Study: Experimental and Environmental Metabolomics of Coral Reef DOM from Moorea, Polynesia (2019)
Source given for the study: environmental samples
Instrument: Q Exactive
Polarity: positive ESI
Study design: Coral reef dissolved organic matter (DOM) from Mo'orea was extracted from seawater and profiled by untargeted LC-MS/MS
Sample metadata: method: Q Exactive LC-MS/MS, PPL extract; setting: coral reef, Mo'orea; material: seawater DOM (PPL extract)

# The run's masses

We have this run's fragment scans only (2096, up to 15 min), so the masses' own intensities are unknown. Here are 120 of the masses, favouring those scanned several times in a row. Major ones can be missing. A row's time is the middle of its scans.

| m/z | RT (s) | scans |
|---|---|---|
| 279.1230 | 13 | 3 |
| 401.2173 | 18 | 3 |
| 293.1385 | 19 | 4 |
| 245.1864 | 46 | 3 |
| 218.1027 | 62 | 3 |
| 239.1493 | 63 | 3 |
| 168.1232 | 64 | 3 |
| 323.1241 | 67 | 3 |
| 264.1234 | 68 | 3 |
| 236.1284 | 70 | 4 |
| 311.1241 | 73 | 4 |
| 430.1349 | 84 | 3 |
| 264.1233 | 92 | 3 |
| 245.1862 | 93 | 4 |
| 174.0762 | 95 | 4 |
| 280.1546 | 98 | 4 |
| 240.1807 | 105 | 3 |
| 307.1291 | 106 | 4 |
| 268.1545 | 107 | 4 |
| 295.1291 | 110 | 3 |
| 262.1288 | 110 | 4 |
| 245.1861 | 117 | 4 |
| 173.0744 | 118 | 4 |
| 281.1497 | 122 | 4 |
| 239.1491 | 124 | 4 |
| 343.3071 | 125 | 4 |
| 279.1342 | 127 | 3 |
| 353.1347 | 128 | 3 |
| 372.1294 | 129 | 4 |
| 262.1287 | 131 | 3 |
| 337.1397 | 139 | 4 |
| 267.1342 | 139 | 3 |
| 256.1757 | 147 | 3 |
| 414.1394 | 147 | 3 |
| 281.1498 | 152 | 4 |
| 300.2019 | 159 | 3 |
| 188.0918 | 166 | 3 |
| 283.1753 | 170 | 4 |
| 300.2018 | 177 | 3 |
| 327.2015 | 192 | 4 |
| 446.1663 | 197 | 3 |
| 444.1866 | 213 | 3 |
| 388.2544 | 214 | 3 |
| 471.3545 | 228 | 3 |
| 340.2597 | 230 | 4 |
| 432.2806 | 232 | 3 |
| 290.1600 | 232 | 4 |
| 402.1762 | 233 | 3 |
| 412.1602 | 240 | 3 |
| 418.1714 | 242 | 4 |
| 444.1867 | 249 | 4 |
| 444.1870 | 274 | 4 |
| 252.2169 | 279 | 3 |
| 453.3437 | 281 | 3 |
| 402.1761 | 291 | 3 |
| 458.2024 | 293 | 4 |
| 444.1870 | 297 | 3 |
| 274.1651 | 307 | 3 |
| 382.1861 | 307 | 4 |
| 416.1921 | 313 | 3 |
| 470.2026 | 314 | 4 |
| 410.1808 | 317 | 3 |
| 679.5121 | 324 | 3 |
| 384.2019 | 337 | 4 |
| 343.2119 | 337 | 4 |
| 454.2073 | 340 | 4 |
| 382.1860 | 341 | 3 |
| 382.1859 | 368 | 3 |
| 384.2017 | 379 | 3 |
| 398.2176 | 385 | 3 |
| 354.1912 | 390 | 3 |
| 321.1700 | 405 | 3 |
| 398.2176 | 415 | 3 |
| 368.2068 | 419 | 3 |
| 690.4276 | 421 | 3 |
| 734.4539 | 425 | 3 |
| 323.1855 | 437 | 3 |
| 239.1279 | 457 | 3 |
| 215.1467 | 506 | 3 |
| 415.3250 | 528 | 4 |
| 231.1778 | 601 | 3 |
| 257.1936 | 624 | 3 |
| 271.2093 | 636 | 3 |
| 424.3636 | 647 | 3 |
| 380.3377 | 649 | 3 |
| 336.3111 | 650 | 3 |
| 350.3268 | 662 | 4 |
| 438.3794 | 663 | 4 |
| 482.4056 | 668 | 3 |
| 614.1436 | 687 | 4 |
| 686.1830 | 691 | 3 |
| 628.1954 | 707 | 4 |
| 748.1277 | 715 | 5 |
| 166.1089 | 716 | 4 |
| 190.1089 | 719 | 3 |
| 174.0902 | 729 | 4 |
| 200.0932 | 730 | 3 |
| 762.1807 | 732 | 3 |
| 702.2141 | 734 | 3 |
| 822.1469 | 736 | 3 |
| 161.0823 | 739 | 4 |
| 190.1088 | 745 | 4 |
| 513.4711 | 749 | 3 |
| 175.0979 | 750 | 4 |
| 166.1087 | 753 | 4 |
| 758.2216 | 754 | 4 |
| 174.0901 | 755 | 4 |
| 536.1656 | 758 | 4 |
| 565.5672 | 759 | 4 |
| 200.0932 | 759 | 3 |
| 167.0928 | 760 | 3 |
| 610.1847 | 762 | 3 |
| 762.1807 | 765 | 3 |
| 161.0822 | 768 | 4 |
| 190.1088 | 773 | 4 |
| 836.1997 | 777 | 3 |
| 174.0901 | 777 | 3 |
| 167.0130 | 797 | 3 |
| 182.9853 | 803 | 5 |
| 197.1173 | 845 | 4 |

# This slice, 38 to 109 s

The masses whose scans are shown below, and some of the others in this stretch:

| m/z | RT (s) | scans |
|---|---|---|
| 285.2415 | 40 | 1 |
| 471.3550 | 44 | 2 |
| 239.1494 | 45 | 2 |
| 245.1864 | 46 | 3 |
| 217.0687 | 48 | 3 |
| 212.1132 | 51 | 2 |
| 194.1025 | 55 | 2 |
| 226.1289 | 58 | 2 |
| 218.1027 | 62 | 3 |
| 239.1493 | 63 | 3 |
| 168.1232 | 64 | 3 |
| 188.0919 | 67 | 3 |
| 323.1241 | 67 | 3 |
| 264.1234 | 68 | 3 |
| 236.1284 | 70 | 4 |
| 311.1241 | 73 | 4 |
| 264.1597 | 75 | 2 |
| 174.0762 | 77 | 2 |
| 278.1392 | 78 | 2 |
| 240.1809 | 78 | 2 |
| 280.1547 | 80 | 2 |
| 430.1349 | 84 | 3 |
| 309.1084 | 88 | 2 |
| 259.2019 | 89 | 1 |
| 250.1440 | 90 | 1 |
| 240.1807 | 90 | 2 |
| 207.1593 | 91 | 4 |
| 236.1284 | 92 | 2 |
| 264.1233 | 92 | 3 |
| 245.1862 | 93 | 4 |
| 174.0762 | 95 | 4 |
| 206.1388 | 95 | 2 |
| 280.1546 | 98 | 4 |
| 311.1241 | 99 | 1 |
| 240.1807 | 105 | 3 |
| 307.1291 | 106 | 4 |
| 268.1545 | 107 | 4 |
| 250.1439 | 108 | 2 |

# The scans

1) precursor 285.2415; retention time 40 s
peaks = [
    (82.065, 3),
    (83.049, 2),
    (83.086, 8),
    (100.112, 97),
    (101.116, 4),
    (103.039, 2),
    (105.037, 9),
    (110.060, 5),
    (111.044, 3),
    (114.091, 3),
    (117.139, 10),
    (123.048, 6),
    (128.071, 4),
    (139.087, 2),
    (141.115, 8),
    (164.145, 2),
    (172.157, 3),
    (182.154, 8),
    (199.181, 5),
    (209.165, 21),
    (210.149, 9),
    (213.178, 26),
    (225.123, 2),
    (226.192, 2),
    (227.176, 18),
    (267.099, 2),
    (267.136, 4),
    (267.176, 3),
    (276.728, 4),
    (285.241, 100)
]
Small ions: 83.086 C6H11+.

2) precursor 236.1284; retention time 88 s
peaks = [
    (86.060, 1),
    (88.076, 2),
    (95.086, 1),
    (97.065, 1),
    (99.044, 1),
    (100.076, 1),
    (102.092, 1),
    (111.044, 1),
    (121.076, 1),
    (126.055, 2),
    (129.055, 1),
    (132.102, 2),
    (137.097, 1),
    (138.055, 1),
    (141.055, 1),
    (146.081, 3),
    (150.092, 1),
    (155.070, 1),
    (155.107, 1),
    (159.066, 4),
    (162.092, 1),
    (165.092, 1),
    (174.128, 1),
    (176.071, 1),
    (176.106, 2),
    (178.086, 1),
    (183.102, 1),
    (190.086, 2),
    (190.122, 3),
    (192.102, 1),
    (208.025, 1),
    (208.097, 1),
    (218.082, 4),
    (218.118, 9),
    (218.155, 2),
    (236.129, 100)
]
Ion C13H18NO3+, likely [M+H]+ of C13H17NO3; structure open. Confidence 0.88.
Peak formulas, by exact mass:
  86.060 = C4H8NO+
  88.076 = C4H10NO+
  95.086 = C7H11+
  97.065 = C6H9O+
  99.044 = C5H7O2+
  100.076 = C5H10NO+
  102.092 = C5H12NO+
  111.044 = C6H7O2+
  126.055 = C6H8NO2+
  129.055 = C6H9O3+
  132.102 = C6H14NO2+
  137.097 = C9H13O+ (C4H5NO2 lost)
  138.055 = C7H8NO2+ (C6H10O lost)
  141.055 = C7H9O3+ (C6H9N lost)
  146.081 = C6H12NO3+ (C7H6 lost)
  150.092 = C9H12NO+ (C4H6O2 lost)
  155.070 = C8H11O3+ (C5H7N lost)
  155.107 = C9H15O2+ (C4H3NO lost)
  162.092 = C10H12NO+ (C3H6O2 lost)
  165.092 = C10H13O2+ (C3H5NO lost)
  174.128 = C12H16N+ (CH2O3 lost)
  176.071 = C10H10NO2+ (C3H8O lost)
  176.106 = C11H14NO+ (C2H4O2 lost)
  178.086 = C10H12NO2+ (C3H6O lost)
  183.102 = C10H15O3+ (C3H3N lost)
  190.086 = C11H12NO2+ (C2H6O lost)
  190.122 = C12H16NO+ (CH2O2 lost)
  192.102 = C11H14NO2+ (C2H4O lost)
  208.097 = C11H14NO3+ (C2H4 lost)
  218.118 = C13H16NO2+ (H2O lost)
  236.129 = C13H18NO3+ precursor

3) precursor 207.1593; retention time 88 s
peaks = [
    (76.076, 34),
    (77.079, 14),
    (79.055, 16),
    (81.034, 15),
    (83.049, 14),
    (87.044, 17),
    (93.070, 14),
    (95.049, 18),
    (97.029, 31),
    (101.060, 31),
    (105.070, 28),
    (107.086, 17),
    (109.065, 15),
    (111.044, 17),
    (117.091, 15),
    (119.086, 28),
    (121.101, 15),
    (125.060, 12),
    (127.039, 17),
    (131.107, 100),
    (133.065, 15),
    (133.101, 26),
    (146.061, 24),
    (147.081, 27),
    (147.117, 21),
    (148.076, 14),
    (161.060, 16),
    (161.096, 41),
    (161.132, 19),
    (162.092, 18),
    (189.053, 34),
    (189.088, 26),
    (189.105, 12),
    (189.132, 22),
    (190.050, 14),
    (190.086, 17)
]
Ion C10H23O4+, likely [M+H]+ of C10H22O4; structure open.

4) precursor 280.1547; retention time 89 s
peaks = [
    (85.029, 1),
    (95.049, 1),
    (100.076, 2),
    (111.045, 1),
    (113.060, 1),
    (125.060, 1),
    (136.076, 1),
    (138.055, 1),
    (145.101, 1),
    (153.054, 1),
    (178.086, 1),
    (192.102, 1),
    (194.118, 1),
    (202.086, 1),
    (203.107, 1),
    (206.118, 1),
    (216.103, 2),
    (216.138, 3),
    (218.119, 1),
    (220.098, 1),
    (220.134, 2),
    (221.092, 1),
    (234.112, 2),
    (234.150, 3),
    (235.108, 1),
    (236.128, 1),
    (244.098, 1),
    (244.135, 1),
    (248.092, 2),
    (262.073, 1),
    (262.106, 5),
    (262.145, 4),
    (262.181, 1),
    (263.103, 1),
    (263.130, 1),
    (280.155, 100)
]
Ion formula probably C15H22NO4+. Confidence 0.85.
Peak formulas, by exact mass:
  85.029 = C4H5O2+
  95.049 = C6H7O+
  100.076 = C5H10NO+
  111.045 = C6H7O2+
  113.060 = C6H9O2+
  125.060 = C7H9O2+
  136.076 = C8H10NO+
  138.055 = C7H8NO2+
  145.101 = C11H13+
  153.054 = C8H9O3+
  178.086 = C10H12NO2+
  192.102 = C11H14NO2+ (C4H8O2 lost)
  194.118 = C11H16NO2+ (C4H6O2 lost)
  202.086 = C12H12NO2+
  203.107 = C13H15O2+ (C2H7NO2 lost)
  206.118 = C12H16NO2+ (C3H6O2 lost)
  216.103 = C13H14NO2+
  216.138 = C14H18NO+ (CH2O2 + H2O lost)
  220.098 = C12H14NO3+ (C3H8O lost)
  220.134 = C13H18NO2+ (C2H4O2 lost)
  234.112 = C13H16NO3+ (C2H6O lost)
  234.150 = C14H20NO2+ (CH2O2 lost)
  236.128 = C13H18NO3+ (C2H4O lost)
  262.145 = C15H20NO3+ (H2O lost)
  280.155 = C15H22NO4+ precursor

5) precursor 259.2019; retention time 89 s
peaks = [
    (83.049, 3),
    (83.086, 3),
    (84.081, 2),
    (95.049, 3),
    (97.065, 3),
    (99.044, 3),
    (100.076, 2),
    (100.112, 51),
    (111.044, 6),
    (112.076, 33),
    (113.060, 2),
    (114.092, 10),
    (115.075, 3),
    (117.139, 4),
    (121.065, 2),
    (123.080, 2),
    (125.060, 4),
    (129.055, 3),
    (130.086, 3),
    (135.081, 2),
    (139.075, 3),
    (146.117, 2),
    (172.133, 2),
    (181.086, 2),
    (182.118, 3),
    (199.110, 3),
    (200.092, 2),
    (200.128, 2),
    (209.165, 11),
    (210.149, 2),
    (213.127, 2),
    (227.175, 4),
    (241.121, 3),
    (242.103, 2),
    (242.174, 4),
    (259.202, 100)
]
Tentatively 7-(6-aminohexylamino)-7-oxoheptanoic acid, NCCCCCCNC(=O)CCCCCC(=O)O or a related isomer (C13H26N2O3, [M+H]+). Confidence 0.52. Class: Fatty Acyls.
Peak formulas, by exact mass:
  83.049 = C5H7O+
  83.086 = C6H11+
  84.081 = C5H10N+
  95.049 = C6H7O+
  97.065 = C6H9O+
  99.044 = C5H7O2+
  100.112 = C6H14N+
  111.044 = C6H7O2+
  112.076 = C6H10NO+
  113.060 = C6H9O2+
  114.092 = C6H12NO+
  115.075 = C6H11O2+
  117.139 = C6H17N2+
  121.065 = C8H9O+
  125.060 = C7H9O2+
  129.055 = C6H9O3+
  130.086 = C6H12NO2+
  135.081 = C9H11O+
  139.075 = C8H11O2+
  182.118 = C10H16NO2+
  200.128 = C10H18NO3+ (C3H9N lost)
  209.165 = C12H21N2O+
  210.149 = C12H20NO2+
  227.175 = C12H23N2O2+ (CH4O lost)
  242.174 = C13H24NO3+ (NH3 lost)
  259.202 = C13H27N2O3+ precursor
Chance of each structure for C13H26N2O3 [M+H]+:
  0.27 7-(6-aminohexylamino)-7-oxoheptanoic acid, NCCCCCCNC(=O)CCCCCC(=O)O
  0.03 methyl 6-(6-aminohexylamino)-6-oxohexanoate, COC(=O)CCCCC(=O)NCCCCCCN
  0.70 not listed

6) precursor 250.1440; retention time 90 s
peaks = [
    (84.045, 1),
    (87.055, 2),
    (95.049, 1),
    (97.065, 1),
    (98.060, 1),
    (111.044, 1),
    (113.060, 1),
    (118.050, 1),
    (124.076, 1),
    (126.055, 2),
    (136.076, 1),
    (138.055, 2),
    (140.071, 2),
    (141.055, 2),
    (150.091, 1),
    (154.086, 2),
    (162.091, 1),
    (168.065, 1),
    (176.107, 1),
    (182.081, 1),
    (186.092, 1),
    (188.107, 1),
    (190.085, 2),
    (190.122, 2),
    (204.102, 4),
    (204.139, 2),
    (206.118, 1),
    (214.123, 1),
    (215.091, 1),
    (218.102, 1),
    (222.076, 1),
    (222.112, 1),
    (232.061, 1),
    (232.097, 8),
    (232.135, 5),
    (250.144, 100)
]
The ion is C14H20NO3+. Confidence 1.00.
Peak formulas, by exact mass:
  84.045 = C4H6NO+
  95.049 = C6H7O+
  97.065 = C6H9O+
  98.060 = C5H8NO+
  111.044 = C6H7O2+
  113.060 = C6H9O2+
  118.050 = C4H8NO3+
  124.076 = C7H10NO+
  126.055 = C6H8NO2+
  136.076 = C8H10NO+
  138.055 = C7H8NO2+
  140.071 = C7H10NO2+
  141.055 = C7H9O3+
  150.091 = C9H12NO+
  154.086 = C8H12NO2+ (C6H8O lost)
  162.091 = C10H12NO+ (C4H8O2 lost)
  168.065 = C8H10NO3+ (C6H10 lost)
  176.107 = C11H14NO+ (C3H6O2 lost)
  182.081 = C9H12NO3+ (C5H8 lost)
  186.092 = C12H12NO+
  188.107 = C12H14NO+ (C2H6O2 lost)
  190.122 = C12H16NO+ (C2H4O2 lost)
  204.102 = C12H14NO2+ (C2H6O lost)
  204.139 = C13H18NO+ (CH2O2 lost)
  206.118 = C12H16NO2+ (C2H4O lost)
  214.123 = C14H16NO+ (2 H2O lost)
  222.112 = C12H16NO3+ (C2H4 lost)
  250.144 = C14H20NO3+ precursor

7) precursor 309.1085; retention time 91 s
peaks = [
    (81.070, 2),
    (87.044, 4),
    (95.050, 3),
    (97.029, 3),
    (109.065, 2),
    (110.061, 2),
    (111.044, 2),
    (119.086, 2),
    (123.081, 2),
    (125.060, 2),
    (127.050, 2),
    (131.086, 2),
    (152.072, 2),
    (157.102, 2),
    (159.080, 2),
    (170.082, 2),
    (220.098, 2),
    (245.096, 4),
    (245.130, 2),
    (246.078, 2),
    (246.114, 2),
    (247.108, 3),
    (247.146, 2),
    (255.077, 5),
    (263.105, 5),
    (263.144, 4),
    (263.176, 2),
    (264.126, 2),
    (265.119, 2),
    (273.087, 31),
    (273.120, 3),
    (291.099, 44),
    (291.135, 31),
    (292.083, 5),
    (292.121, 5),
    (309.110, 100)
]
Ion C14H17N2O6+, likely [M+H]+ of C14H16N2O6; structure open. Confidence 0.81.
Peak formulas, by exact mass:
  81.070 = C6H9+
  87.044 = C4H7O2+
  95.050 = C6H7O+
  97.029 = C5H5O2+
  109.065 = C7H9O+
  110.061 = C6H8NO+
  111.044 = C6H7O2+
  119.086 = C9H11+
  123.081 = C8H11O+
  125.060 = C7H9O2+
  127.050 = C5H7N2O2+
  131.086 = C10H11+
  152.072 = C8H10NO2+
  157.102 = C12H13+
  159.080 = C11H11O+
  170.082 = C8H12NO3+
  220.098 = C12H14NO3+ (C2H3NO3 lost)
  247.108 = C13H15N2O3+ (CH2O3 lost)
  255.077 = C14H11N2O3+ (3 H2O lost)
  265.119 = C13H17N2O4+ (CO2 lost)
  273.087 = C14H13N2O4+ (2 H2O lost)
  291.099 = C14H15N2O5+ (H2O lost)
  292.083 = C14H14NO6+ (NH3 lost)
  309.110 = C14H17N2O6+ precursor

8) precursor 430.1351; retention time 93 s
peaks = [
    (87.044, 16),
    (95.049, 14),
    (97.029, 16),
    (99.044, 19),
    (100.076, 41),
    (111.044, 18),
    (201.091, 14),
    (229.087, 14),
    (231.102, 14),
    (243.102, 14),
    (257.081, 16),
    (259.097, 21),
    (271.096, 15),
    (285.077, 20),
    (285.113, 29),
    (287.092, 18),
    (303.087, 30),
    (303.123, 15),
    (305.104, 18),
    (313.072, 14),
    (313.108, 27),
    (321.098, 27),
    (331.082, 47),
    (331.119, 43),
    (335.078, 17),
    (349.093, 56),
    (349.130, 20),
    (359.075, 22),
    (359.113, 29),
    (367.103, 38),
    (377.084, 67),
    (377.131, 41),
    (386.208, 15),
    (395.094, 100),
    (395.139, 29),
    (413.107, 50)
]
The ion is C18H24NO11+. Confidence 0.98.
Peak formulas, by exact mass:
  87.044 = C4H7O2+
  95.049 = C6H7O+
  97.029 = C5H5O2+
  99.044 = C5H7O2+
  111.044 = C6H7O2+
  201.091 = C13H13O2+
  229.087 = C14H13O3+
  231.102 = C14H15O3+
  243.102 = C15H15O3+
  257.081 = C15H13O4+
  259.097 = C15H15O4+
  271.096 = C16H15O4+
  285.077 = C16H13O5+
  285.113 = C17H17O4+
  287.092 = C16H15O5+
  303.087 = C16H15O6+
  303.123 = C17H19O5+
  313.072 = C17H13O6+
  321.098 = C16H17O7+
  331.082 = C17H15O7+
  349.093 = C17H17O8+
  359.075 = C18H15O8+
  367.103 = C17H19O9+ (CH5NO2 lost)
  377.131 = C15H23NO10+•
  413.107 = C18H21O11+ (NH3 lost)

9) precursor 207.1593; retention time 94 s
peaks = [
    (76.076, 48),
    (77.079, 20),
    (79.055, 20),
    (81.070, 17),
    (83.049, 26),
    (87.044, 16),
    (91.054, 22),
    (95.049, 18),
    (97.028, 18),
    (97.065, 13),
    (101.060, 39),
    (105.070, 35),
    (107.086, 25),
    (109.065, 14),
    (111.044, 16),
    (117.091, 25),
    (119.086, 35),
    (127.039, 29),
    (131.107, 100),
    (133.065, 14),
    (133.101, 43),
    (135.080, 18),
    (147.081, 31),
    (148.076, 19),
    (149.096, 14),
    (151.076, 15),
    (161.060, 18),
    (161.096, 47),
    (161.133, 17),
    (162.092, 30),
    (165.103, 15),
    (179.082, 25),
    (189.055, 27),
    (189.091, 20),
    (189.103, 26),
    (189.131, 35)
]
The ion is C10H23O4+. A better scan would help confirm this.

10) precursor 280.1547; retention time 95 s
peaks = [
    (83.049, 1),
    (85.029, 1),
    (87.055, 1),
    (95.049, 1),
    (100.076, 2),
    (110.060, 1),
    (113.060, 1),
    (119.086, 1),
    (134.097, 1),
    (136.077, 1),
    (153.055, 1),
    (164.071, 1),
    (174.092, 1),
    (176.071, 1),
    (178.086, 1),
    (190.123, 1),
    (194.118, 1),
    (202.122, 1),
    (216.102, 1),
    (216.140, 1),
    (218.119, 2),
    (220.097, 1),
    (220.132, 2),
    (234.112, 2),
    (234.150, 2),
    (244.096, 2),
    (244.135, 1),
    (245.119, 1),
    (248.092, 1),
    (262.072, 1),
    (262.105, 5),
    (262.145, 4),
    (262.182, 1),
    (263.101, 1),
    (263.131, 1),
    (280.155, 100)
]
Ion formula probably C15H22NO4+. Confidence 0.85.
Peak formulas, by exact mass:
  83.049 = C5H7O+
  85.029 = C4H5O2+
  95.049 = C6H7O+
  100.076 = C5H10NO+
  110.060 = C6H8NO+
  113.060 = C6H9O2+
  119.086 = C9H11+
  134.097 = C9H12N+
  136.077 = C8H10NO+
  153.055 = C8H9O3+
  164.071 = C9H10NO2+
  174.092 = C11H12NO+
  176.071 = C10H10NO2+
  178.086 = C10H12NO2+
  190.123 = C12H16NO+ (C3H6O3 lost)
  194.118 = C11H16NO2+ (C4H6O2 lost)
  202.122 = C13H16NO+ (C2H6O3 lost)
  216.102 = C13H14NO2+
  218.119 = C13H16NO2+ (C2H6O2 lost)
  220.097 = C12H14NO3+ (C3H8O lost)
  234.112 = C13H16NO3+ (C2H6O lost)
  234.150 = C14H20NO2+ (CH2O2 lost)
  262.145 = C15H20NO3+ (H2O lost)
  280.155 = C15H22NO4+ precursor

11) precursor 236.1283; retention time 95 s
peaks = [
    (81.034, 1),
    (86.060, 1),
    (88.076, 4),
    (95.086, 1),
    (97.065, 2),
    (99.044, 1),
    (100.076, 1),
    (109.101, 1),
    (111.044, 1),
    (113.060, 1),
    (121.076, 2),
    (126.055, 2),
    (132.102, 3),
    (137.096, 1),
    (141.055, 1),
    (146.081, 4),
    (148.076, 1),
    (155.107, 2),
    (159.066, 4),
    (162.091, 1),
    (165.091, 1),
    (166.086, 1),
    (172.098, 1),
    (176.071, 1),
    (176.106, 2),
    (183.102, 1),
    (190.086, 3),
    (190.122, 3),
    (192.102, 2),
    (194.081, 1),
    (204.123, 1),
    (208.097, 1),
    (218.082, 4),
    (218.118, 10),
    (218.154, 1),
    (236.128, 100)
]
Ion C13H18NO3+, likely [M+H]+ of C13H17NO3; structure open. Confidence 0.86.
Peak formulas, by exact mass:
  81.034 = C5H5O+
  86.060 = C4H8NO+
  88.076 = C4H10NO+
  95.086 = C7H11+
  97.065 = C6H9O+
  99.044 = C5H7O2+
  100.076 = C5H10NO+
  109.101 = C8H13+
  111.044 = C6H7O2+
  113.060 = C6H9O2+
  126.055 = C6H8NO2+
  132.102 = C6H14NO2+
  137.096 = C9H13O+ (C4H5NO2 lost)
  141.055 = C7H9O3+ (C6H9N lost)
  146.081 = C6H12NO3+ (C7H6 lost)
  148.076 = C9H10NO+ (C4H8O2 lost)
  155.107 = C9H15O2+ (C4H3NO lost)
  162.091 = C10H12NO+ (C3H6O2 lost)
  165.091 = C10H13O2+ (C3H5NO lost)
  166.086 = C9H12NO2+ (C4H6O lost)
  172.098 = C8H14NO3+ (C5H4 lost)
  176.071 = C10H10NO2+ (C3H8O lost)
  183.102 = C10H15O3+ (C3H3N lost)
  190.086 = C11H12NO2+ (C2H6O lost)
  192.102 = C11H14NO2+ (C2H4O lost)
  194.081 = C10H12NO3+ (C3H6 lost)
  208.097 = C11H14NO3+ (C2H4 lost)
  218.118 = C13H16NO2+ (H2O lost)
  236.128 = C13H18NO3+ precursor

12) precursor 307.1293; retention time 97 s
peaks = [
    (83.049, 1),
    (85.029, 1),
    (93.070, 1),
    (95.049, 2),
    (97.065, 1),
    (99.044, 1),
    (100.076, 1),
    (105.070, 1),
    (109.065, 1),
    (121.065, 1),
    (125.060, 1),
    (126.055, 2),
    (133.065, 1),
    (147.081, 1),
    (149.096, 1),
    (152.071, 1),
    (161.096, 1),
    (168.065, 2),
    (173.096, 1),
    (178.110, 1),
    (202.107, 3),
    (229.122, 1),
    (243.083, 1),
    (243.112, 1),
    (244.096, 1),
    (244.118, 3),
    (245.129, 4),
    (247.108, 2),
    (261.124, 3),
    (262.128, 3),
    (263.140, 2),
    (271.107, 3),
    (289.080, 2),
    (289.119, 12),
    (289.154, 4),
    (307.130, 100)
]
The ion is C15H19N2O5+. A better scan would help confirm this. Confidence 0.95.
Peak formulas, by exact mass:
  83.049 = C5H7O+
  85.029 = C4H5O2+
  93.070 = C7H9+
  95.049 = C6H7O+
  97.065 = C6H9O+
  99.044 = C5H7O2+
  100.076 = C5H10NO+
  105.070 = C8H9+
  109.065 = C7H9O+
  121.065 = C8H9O+
  125.060 = C7H9O2+
  126.055 = C6H8NO2+
  133.065 = C9H9O+
  147.081 = C10H11O+
  149.096 = C10H13O+
  152.071 = C8H10NO2+
  161.096 = C11H13O+
  168.065 = C8H10NO3+
  173.096 = C12H13O+
  178.110 = C10H14N2O+•
  202.107 = C9H16NO4+
  243.112 = C14H15N2O2+ (CH2O2 + H2O lost)
  245.129 = C14H17N2O2+ (CH2O3 lost)
  247.108 = C13H15N2O3+ (C2H4O2 lost)
  261.124 = C14H17N2O3+ (CH2O2 lost)
  263.140 = C14H19N2O3+ (CO2 lost)
  271.107 = C15H15N2O3+ (2 H2O lost)
  289.119 = C15H17N2O4+ (H2O lost)
  307.130 = C15H19N2O5+ precursor

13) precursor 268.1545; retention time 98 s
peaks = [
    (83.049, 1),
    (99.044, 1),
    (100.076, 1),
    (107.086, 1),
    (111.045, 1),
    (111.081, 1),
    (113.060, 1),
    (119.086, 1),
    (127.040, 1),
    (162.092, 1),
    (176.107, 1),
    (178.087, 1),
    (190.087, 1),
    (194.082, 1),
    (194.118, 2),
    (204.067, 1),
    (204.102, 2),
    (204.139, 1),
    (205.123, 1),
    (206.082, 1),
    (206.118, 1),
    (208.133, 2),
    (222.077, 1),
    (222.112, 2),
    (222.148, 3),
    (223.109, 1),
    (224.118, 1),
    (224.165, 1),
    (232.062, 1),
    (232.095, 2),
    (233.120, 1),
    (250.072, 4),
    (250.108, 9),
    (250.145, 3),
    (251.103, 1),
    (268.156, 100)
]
The ion is C14H22NO4+. Confidence 0.94.
Peak formulas, by exact mass:
  83.049 = C5H7O+
  99.044 = C5H7O2+
  100.076 = C5H10NO+
  107.086 = C8H11+
  111.045 = C6H7O2+
  111.081 = C7H11O+
  113.060 = C6H9O2+
  119.086 = C9H11+
  127.040 = C6H7O3+
  162.092 = C10H12NO+
  176.107 = C11H14NO+ (C3H8O3 lost)
  178.087 = C10H12NO2+ (C4H10O2 lost)
  190.087 = C11H12NO2+
  194.082 = C10H12NO3+ (C4H10O lost)
  194.118 = C11H16NO2+ (C3H6O2 lost)
  204.102 = C12H14NO2+
  204.139 = C13H18NO+ (CH2O2 + H2O lost)
  205.123 = C13H17O2+ (CH5NO2 lost)
  206.082 = C11H12NO3+
  206.118 = C12H16NO2+ (C2H6O2 lost)
  208.133 = C12H18NO2+ (C2H4O2 lost)
  222.112 = C12H16NO3+ (C2H6O lost)
  222.148 = C13H20NO2+ (CH2O2 lost)
  224.165 = C13H22NO2+ (CO2 lost)
  250.145 = C14H20NO3+ (H2O lost)
  268.156 = C14H22NO4+ precursor

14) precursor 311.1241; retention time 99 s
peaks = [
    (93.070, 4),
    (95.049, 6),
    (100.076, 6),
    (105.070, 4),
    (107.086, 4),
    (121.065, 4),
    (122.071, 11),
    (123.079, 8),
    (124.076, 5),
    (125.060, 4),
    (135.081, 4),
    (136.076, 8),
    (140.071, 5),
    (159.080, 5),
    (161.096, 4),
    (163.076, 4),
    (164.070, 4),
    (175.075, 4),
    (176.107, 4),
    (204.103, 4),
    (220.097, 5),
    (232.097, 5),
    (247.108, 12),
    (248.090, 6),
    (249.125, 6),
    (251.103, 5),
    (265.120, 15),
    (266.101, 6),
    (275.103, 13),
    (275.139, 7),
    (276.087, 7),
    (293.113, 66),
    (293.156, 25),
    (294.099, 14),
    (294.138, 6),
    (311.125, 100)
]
Ion C14H19N2O6+, likely [M+H]+ of C14H18N2O6; structure open. Confidence 0.85.
Peak formulas, by exact mass:
  93.070 = C7H9+
  95.049 = C6H7O+
  100.076 = C5H10NO+
  105.070 = C8H9+
  107.086 = C8H11+
  121.065 = C8H9O+
  124.076 = C7H10NO+
  125.060 = C7H9O2+
  135.081 = C9H11O+
  136.076 = C8H10NO+
  140.071 = C7H10NO2+
  159.080 = C11H11O+
  161.096 = C11H13O+
  163.076 = C10H11O2+
  164.070 = C9H10NO2+
  175.075 = C11H11O2+
  176.107 = C11H14NO+
  204.103 = C12H14NO2+
  220.097 = C12H14NO3+ (C2H5NO3 lost)
  232.097 = C13H14NO3+ (CH5NO3 lost)
  247.108 = C13H15N2O3+ (CH2O2 + H2O lost)
  251.103 = C12H15N2O4+ (C2H4O2 lost)
  265.120 = C13H17N2O4+ (CH2O2 lost)
  275.103 = C14H15N2O4+ (2 H2O lost)
  276.087 = C14H14NO5+ (H2O + NH3 lost)
  293.113 = C14H17N2O5+ (H2O lost)
  294.099 = C14H16NO6+ (NH3 lost)
  311.125 = C14H19N2O6+ precursor

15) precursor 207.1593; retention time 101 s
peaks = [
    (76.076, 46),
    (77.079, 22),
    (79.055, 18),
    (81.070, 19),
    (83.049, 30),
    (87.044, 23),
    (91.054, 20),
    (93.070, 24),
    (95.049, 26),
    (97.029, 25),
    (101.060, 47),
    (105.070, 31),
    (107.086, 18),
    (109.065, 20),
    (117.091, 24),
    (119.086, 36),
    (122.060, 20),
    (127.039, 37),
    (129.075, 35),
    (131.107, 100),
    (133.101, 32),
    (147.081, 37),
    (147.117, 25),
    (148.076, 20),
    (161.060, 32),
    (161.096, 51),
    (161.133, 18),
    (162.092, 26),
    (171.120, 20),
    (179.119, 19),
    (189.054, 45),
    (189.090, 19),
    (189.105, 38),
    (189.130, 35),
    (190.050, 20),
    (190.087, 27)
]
Ion C10H23O4+, likely [M+H]+ of C10H22O4; structure open.

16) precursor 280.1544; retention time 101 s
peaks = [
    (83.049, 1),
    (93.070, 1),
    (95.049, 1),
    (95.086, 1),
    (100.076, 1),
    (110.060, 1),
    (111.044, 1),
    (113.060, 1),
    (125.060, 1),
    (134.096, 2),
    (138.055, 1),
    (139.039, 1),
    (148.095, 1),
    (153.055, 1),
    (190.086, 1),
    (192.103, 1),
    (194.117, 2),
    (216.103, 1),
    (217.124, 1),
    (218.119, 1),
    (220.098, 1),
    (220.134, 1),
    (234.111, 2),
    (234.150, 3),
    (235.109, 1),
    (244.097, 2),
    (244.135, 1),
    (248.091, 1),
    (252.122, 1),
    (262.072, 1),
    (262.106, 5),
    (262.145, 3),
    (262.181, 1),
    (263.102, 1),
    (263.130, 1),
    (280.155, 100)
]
The ion is C15H22NO4+. Confidence 0.91.
Peak formulas, by exact mass:
  83.049 = C5H7O+
  93.070 = C7H9+
  95.049 = C6H7O+
  95.086 = C7H11+
  100.076 = C5H10NO+
  110.060 = C6H8NO+
  111.044 = C6H7O2+
  113.060 = C6H9O2+
  125.060 = C7H9O2+
  134.096 = C9H12N+
  138.055 = C7H8NO2+
  139.039 = C7H7O3+
  153.055 = C8H9O3+
  190.086 = C11H12NO2+ (C4H10O2 lost)
  192.103 = C11H14NO2+ (C4H8O2 lost)
  194.117 = C11H16NO2+ (C4H6O2 lost)
  218.119 = C13H16NO2+ (C2H6O2 lost)
  220.098 = C12H14NO3+ (C3H8O lost)
  220.134 = C13H18NO2+ (C2H4O2 lost)
  234.150 = C14H20NO2+ (CH2O2 lost)
  252.122 = C13H18NO4+ (C2H4 lost)
  262.145 = C15H20NO3+ (H2O lost)
  280.155 = C15H22NO4+ precursor

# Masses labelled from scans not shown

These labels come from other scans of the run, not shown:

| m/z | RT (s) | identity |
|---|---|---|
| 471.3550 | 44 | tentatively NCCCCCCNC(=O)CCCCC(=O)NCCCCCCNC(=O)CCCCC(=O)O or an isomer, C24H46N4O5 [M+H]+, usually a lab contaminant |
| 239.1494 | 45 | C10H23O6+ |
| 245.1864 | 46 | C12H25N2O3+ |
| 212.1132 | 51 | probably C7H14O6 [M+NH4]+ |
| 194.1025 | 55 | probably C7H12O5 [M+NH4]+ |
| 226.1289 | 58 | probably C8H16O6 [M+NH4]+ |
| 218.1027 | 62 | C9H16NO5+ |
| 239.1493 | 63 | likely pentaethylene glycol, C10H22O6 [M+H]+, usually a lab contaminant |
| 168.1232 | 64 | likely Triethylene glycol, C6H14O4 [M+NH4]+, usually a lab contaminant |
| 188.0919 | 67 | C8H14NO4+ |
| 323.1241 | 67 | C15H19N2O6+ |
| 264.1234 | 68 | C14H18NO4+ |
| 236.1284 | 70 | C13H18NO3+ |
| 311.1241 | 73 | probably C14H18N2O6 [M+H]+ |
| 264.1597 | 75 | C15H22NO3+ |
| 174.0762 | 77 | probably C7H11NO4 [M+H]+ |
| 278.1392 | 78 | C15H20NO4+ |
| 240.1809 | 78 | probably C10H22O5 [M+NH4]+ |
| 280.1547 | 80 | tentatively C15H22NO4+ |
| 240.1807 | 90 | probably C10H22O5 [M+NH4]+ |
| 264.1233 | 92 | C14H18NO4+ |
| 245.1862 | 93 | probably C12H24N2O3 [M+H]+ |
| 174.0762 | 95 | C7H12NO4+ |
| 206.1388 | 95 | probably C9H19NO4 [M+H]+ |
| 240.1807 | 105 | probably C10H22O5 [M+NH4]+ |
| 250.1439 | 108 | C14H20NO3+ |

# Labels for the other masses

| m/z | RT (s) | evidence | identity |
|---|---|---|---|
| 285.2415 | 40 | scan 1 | not assigned |
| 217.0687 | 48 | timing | probably [M+Na]+ of the molecule that gives 212.1132 (C7H14O6) |
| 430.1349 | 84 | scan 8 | C18H24NO11+ |
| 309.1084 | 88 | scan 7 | probably C14H16N2O6 [M+H]+ |
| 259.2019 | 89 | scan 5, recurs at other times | tentatively 7-(6-aminohexylamino)-7-oxoheptanoic acid or an isomer, C13H26N2O3 [M+H]+, usually a lab contaminant (perhaps background, or a peak's tail) |
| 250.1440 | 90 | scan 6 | C14H20NO3+ |
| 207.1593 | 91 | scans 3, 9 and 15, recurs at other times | probably C10H22O4 [M+H]+ (perhaps background, or a peak's tail) |
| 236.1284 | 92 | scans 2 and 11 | probably C13H17NO3 [M+H]+ |
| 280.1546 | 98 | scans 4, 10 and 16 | tentatively C15H22NO4+ |
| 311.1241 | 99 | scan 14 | probably C14H18N2O6 [M+H]+ |
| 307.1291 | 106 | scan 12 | probably C15H19N2O5+ |
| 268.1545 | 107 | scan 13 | C14H22NO4+ |

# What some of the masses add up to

- At 51 s, 2 masses probably come from one molecule, C7H14O6: 212.1132 [M+NH4]+ and 217.0687 [M+Na]+.